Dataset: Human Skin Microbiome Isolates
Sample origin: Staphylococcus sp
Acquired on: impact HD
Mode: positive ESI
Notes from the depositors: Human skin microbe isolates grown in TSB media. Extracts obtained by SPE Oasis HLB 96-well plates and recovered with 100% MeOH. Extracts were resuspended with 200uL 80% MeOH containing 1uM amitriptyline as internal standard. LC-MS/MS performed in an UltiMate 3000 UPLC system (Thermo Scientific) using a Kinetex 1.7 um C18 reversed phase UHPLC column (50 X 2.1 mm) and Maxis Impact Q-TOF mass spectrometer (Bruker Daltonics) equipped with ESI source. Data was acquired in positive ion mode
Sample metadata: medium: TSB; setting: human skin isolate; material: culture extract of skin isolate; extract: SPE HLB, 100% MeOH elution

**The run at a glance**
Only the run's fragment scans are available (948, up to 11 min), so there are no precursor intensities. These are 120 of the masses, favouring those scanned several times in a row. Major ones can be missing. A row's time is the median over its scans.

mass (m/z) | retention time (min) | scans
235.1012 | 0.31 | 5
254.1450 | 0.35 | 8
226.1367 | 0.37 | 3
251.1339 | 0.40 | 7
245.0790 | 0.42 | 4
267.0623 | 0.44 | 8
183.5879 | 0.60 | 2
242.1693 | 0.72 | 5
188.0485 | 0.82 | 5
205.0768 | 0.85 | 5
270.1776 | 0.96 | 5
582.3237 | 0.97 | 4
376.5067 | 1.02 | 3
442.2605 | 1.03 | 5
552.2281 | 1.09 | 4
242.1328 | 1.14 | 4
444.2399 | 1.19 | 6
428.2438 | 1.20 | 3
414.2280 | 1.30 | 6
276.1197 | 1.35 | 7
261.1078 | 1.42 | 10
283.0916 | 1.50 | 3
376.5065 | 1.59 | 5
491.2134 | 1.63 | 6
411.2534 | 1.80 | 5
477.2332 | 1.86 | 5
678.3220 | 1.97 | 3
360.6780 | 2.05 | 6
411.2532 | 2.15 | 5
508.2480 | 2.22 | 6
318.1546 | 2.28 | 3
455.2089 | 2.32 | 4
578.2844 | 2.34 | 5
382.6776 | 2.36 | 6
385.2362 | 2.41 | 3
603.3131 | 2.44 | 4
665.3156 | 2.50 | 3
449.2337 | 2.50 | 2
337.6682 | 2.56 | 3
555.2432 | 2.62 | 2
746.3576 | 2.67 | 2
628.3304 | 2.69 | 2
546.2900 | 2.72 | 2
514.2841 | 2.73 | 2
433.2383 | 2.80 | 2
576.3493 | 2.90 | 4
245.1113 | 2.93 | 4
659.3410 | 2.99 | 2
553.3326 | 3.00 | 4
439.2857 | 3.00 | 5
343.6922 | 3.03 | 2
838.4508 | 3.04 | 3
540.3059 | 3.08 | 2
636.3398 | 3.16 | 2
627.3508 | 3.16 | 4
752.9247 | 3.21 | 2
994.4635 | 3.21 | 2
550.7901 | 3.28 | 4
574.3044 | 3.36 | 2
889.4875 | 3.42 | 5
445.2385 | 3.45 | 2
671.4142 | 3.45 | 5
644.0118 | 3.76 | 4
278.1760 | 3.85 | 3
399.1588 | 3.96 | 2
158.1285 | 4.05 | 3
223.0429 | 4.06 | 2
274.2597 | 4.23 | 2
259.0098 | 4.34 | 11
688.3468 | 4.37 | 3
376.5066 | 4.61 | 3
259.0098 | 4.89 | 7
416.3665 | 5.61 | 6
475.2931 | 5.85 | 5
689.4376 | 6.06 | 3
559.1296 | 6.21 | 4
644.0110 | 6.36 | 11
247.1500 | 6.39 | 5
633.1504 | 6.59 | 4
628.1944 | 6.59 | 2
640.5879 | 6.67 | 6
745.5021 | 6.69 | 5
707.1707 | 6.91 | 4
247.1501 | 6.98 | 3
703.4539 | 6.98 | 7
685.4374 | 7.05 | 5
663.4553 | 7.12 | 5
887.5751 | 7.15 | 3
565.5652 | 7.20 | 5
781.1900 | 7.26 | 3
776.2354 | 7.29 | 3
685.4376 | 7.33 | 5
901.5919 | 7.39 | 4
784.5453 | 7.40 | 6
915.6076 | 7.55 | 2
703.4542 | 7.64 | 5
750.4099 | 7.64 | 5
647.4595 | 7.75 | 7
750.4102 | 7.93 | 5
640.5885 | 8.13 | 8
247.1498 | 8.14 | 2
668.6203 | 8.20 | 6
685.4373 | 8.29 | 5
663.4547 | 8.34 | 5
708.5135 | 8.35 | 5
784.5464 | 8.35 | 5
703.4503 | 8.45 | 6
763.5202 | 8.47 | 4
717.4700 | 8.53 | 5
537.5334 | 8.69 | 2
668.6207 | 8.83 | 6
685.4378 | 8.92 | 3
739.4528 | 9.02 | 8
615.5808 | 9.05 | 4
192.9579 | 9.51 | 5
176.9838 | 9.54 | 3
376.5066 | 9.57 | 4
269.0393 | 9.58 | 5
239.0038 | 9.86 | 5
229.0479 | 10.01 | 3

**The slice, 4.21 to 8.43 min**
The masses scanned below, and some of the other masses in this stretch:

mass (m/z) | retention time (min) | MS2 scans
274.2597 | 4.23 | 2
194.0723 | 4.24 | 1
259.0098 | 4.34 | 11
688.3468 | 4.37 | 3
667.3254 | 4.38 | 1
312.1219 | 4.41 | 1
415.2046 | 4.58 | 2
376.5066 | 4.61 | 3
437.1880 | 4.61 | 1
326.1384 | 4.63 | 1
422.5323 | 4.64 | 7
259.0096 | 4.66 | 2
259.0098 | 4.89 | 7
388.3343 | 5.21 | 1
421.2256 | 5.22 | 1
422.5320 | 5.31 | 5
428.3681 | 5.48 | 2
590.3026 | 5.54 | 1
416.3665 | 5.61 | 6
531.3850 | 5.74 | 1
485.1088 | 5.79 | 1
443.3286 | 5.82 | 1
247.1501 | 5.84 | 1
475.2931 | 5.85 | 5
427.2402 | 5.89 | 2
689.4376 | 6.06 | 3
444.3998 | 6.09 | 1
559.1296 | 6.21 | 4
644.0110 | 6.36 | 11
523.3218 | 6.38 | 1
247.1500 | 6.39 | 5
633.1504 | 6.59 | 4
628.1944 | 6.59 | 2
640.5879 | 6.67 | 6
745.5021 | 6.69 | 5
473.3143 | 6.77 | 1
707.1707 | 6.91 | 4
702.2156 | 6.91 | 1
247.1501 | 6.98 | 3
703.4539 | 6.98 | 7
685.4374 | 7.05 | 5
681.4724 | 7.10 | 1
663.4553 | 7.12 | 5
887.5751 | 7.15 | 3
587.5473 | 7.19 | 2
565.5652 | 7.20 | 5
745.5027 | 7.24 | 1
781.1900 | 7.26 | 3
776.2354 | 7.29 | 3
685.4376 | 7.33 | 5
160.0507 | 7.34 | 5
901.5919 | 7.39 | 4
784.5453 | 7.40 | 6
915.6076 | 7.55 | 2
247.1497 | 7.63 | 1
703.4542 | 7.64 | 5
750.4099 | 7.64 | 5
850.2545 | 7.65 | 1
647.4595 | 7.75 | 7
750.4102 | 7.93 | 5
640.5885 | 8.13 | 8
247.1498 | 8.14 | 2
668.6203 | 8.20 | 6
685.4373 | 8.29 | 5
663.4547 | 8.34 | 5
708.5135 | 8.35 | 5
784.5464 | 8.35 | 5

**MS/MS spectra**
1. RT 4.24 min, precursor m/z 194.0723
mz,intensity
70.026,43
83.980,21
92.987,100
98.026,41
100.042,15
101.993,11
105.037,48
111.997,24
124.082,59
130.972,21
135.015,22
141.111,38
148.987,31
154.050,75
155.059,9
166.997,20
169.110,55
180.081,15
Not annotated.

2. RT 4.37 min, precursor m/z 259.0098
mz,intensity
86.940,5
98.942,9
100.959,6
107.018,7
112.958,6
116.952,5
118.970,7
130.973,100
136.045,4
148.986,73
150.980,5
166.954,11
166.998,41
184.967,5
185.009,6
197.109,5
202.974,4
Reads as inorganic or metal-containing ion. A better scan would help confirm this. Estimated probability 0.66.

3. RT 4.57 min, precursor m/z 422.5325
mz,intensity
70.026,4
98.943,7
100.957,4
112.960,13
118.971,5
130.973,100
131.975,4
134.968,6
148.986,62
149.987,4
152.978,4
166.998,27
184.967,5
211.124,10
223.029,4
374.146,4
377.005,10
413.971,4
Reads as inorganic or metal-containing ion. Estimated probability 0.80.

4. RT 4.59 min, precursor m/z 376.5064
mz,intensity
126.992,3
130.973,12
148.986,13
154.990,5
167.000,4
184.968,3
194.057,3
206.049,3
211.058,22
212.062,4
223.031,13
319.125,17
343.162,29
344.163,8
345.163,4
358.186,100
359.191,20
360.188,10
Reads as inorganic or metal-containing ion. A better scan would help confirm this. Estimated probability 0.65.

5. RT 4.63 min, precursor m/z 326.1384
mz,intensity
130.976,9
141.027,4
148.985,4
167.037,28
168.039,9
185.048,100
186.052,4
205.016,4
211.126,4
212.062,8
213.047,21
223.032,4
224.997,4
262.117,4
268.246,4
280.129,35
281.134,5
Ion C19H20NO4+, likely [M+H]+ of C19H19NO4; structure open. Estimated probability 0.73.
Annotated peaks: m/z 185.048 C11H7NO2+•

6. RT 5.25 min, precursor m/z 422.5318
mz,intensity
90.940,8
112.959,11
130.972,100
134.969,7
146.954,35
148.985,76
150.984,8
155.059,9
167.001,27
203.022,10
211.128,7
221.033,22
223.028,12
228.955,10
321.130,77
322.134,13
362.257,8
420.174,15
Reads as inorganic or metal-containing ion. A better scan would help confirm this. Estimated probability 0.78.

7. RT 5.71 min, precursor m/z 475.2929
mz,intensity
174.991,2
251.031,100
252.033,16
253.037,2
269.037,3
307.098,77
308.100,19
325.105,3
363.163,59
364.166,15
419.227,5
Best ion formula, uncertain: C26H35N8O+. Another ion of the same compound would help confirm this. Some main peaks are unassigned, so the spectrum may be mixed.

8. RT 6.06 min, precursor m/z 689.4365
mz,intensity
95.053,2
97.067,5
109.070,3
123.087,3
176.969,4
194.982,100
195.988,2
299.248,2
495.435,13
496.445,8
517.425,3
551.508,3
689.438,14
Best ion formula, uncertain: C34H67NaO10P+.

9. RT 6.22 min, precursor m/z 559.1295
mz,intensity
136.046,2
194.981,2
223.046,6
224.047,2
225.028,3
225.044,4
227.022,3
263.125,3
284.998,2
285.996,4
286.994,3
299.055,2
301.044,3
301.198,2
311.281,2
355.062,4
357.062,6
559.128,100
Best ion formula, uncertain: C26H25ClN6NaO3S+. A better scan would help confirm this. Estimated probability 0.69.
Annotated peaks: m/z 286.994 C10H5ClN4NaO3+; m/z 299.055 C15H8N4NaO2+; m/z 357.062 C17H11ClN6Na+; m/z 559.128 C26H25ClN6NaO3S+ precursor
Ranked candidates for C26H25ClN6O3S [M+Na]+: N#CCCN(C1CCCC1)S(=O)(=O)c1ccc(Nc2ncc3c(n2)-c2ccc(Cl)cc2NC(=O)C3)cc1: 0.08; [C-]#[N+]CCN(C1CCCC1)S(=O)(=O)c1ccc(Nc2ncc3c(n2)-c2ccc(Cl)cc2NC(=O)C3)cc1: 0.03; none of these: 0.89

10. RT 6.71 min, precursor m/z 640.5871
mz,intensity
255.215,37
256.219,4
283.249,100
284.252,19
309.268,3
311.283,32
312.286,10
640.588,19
Best ion formula, uncertain: C39H78NO5+.

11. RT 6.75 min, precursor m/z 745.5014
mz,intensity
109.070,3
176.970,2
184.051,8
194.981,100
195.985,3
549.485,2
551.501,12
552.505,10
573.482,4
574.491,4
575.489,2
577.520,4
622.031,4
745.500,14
Best ion formula, uncertain: C38H75NaO10P+.

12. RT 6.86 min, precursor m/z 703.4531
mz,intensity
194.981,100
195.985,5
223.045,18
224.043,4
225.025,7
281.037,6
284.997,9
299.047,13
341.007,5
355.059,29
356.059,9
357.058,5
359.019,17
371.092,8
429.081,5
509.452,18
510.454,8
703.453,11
Best ion formula, uncertain: C35H69NaO10P+.
Annotated peaks: m/z 509.452 C30H62NaO4+; m/z 703.453 C35H69NaO10P+ precursor

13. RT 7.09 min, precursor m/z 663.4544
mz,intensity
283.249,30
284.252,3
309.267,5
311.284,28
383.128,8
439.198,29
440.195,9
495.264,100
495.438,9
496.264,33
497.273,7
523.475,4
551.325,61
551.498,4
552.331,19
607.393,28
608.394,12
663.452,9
[M+H]+ of C42H63O4P; best candidate, uncertain: Tris(2,4-di-tert-butylphenyl)phosphate, CC(C)(C)c1ccc(OP(=O)(Oc2ccc(C(C)(C)C)cc2C(C)(C)C)Oc2ccc(C(C)(C)C)cc2C(C)(C)C)c(C(C)(C)C)c1.

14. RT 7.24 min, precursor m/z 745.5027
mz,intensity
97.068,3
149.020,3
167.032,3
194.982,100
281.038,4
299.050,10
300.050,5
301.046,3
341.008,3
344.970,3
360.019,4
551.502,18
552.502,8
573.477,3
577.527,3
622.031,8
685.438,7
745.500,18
Best ion formula, uncertain: C40H74O10P+. The call may need more than this one scan. Some main peaks are unassigned, so the spectrum may be mixed.

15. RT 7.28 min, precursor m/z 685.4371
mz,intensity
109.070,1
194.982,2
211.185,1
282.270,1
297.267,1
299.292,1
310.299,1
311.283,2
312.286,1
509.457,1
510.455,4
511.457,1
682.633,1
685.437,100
Best ion formula, uncertain: C37H67O7P2+. A better scan would help confirm this.

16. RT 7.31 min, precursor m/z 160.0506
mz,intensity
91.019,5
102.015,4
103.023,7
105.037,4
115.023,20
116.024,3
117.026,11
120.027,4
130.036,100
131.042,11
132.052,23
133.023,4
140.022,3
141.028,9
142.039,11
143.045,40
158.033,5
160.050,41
Neutral losses: H2O to 142.039.

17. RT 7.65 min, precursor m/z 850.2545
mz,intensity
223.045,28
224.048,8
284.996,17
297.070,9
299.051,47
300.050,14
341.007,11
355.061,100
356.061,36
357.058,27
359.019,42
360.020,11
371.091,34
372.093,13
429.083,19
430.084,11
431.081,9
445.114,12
Best ion formula, uncertain: C42H44NO18+. Another ion of the same compound would help confirm this. Estimated probability 0.71.
Annotated peaks: m/z 223.045 C7H11O8+; m/z 284.996 C6H7NO12+•; m/z 300.050 C15H10NO6+; m/z 360.020 C12H10NO12+; m/z 371.091 C23H15O5+; m/z 429.083 C21H17O10+; m/z 431.081 C17H19O13+; m/z 445.114 C22H21O10+

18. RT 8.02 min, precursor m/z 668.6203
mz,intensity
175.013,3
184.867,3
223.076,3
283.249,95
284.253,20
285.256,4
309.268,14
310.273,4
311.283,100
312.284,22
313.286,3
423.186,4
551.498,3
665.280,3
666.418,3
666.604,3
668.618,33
Best ion formula, uncertain: C41H82NO5+. The call may need more than this one scan.

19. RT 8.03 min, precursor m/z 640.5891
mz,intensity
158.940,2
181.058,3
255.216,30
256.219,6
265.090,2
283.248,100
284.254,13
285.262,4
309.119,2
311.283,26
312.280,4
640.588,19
Best ion formula, uncertain: C39H78NO5+.

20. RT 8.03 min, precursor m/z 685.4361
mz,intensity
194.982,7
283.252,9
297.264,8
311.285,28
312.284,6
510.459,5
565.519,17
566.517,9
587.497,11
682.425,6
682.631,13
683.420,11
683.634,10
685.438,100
Best ion formula, uncertain: C42H63NaO4P+. Another ion of the same compound would help confirm this.

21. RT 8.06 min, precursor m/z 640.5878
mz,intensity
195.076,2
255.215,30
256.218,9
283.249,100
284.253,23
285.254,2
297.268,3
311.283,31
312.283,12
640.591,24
Best ion formula, uncertain: C39H78NO5+.

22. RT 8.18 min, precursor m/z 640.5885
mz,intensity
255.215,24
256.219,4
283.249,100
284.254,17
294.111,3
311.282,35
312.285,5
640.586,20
Best ion formula, uncertain: C39H78NO5+.

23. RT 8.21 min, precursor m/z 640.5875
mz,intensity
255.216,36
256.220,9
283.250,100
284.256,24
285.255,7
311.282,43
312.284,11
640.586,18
Best ion formula, uncertain: C39H78NO5+. Estimated probability 0.69.

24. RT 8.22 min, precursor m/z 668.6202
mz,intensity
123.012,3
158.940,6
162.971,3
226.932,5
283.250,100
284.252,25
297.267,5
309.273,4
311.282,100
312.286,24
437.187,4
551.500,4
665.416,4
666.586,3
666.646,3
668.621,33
Best ion formula, uncertain: C41H82NO5+. The call may need more than this one scan. Estimated probability 0.71.

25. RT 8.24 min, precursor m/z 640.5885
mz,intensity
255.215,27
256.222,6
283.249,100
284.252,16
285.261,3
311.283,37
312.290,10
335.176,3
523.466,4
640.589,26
Best ion formula, uncertain: C39H78NO5+.

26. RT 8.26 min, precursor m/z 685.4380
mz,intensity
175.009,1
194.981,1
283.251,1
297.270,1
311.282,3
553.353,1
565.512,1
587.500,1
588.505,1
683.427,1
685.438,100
Ion formula C42H63NaO4P+; adduct and structure open. Another ion of the same compound would help confirm this.

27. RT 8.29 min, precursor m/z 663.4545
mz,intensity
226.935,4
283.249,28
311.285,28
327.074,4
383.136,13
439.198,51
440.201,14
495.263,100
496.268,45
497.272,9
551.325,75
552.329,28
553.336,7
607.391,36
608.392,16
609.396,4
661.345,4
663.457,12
Ion formula C42H64O4P+; adduct and structure open. A better scan would help confirm this.

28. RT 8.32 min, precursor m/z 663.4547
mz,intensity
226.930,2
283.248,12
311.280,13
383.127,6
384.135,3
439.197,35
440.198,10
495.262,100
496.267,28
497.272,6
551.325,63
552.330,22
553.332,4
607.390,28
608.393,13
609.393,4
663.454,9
Ion formula C42H64O4P+; adduct and structure open. A better scan would help confirm this.

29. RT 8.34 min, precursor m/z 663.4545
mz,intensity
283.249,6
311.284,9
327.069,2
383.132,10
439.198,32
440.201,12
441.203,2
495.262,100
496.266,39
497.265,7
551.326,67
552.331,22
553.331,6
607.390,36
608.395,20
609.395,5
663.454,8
Ion formula C42H64O4P+; adduct and structure open. A better scan would help confirm this.

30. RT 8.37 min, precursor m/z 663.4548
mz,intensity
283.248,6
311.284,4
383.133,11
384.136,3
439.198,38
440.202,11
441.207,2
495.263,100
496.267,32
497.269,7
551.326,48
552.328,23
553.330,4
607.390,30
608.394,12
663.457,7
Ion formula C42H64O4P+; adduct and structure open. A better scan would help confirm this.

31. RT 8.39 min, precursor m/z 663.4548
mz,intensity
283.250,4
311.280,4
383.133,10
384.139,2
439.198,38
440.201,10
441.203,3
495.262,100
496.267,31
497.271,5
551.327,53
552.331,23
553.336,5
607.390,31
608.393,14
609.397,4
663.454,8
Ion formula C42H64O4P+; adduct and structure open. A better scan would help confirm this.

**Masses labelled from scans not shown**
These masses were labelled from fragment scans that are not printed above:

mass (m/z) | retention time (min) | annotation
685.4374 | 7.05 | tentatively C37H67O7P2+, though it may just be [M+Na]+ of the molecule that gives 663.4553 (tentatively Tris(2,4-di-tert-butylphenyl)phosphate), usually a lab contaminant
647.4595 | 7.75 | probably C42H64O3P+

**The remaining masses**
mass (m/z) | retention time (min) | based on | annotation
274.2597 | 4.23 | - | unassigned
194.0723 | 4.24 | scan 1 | unassigned
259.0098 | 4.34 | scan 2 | probably an inorganic or metal-containing ion
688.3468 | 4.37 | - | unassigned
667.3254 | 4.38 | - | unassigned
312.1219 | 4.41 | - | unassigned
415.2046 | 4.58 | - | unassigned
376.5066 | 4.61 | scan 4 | probably an inorganic or metal-containing ion
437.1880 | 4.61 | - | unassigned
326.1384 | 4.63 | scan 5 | probably C19H19NO4 [M+H]+
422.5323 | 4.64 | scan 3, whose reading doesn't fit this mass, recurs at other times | unassigned (perhaps background, or a peak's tail)
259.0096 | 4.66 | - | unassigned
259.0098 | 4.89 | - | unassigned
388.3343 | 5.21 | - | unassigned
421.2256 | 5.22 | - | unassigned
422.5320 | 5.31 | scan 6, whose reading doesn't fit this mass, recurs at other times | unassigned (perhaps background, or a peak's tail)
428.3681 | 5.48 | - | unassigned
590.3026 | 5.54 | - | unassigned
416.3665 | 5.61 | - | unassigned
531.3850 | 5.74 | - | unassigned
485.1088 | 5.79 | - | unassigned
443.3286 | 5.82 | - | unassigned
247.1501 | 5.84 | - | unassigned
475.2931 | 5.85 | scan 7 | tentatively C26H35N8O+ (the spectrum may be mixed)
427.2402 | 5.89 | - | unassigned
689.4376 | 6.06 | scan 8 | tentatively C34H67NaO10P+
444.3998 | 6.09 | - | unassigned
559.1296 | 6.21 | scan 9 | tentatively C26H25ClN6NaO3S+
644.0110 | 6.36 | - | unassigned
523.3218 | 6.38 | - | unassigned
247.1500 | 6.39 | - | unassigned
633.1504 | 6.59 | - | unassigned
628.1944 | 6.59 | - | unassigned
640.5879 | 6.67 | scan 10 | tentatively C39H78NO5+
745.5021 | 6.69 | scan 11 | tentatively C38H75NaO10P+
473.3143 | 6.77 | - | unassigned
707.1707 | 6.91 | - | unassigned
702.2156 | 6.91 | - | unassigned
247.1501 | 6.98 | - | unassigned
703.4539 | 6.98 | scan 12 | tentatively C35H69NaO10P+
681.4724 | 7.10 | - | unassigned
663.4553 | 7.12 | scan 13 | tentatively Tris(2,4-di-tert-butylphenyl)phosphate, C42H63O4P [M+H]+, usually a lab contaminant
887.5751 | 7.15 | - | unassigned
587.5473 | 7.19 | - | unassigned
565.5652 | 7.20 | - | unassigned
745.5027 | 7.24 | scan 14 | tentatively C40H74O10P+ (the spectrum may be mixed)
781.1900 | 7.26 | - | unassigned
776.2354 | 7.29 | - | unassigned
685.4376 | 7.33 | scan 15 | tentatively C37H67O7P2+
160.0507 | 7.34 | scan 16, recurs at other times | unassigned (perhaps background, or a peak's tail)
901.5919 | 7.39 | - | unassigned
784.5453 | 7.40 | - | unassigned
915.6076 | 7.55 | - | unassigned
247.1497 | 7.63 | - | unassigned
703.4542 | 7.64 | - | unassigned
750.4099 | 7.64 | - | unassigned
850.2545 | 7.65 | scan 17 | tentatively C42H44NO18+
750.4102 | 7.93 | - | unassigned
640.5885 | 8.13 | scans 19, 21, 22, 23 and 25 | tentatively C39H78NO5+
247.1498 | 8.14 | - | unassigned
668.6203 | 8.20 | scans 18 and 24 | tentatively C41H82NO5+
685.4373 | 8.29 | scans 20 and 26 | tentatively C42H63NaO4P+
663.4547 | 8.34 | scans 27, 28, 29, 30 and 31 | probably C42H64O4P+
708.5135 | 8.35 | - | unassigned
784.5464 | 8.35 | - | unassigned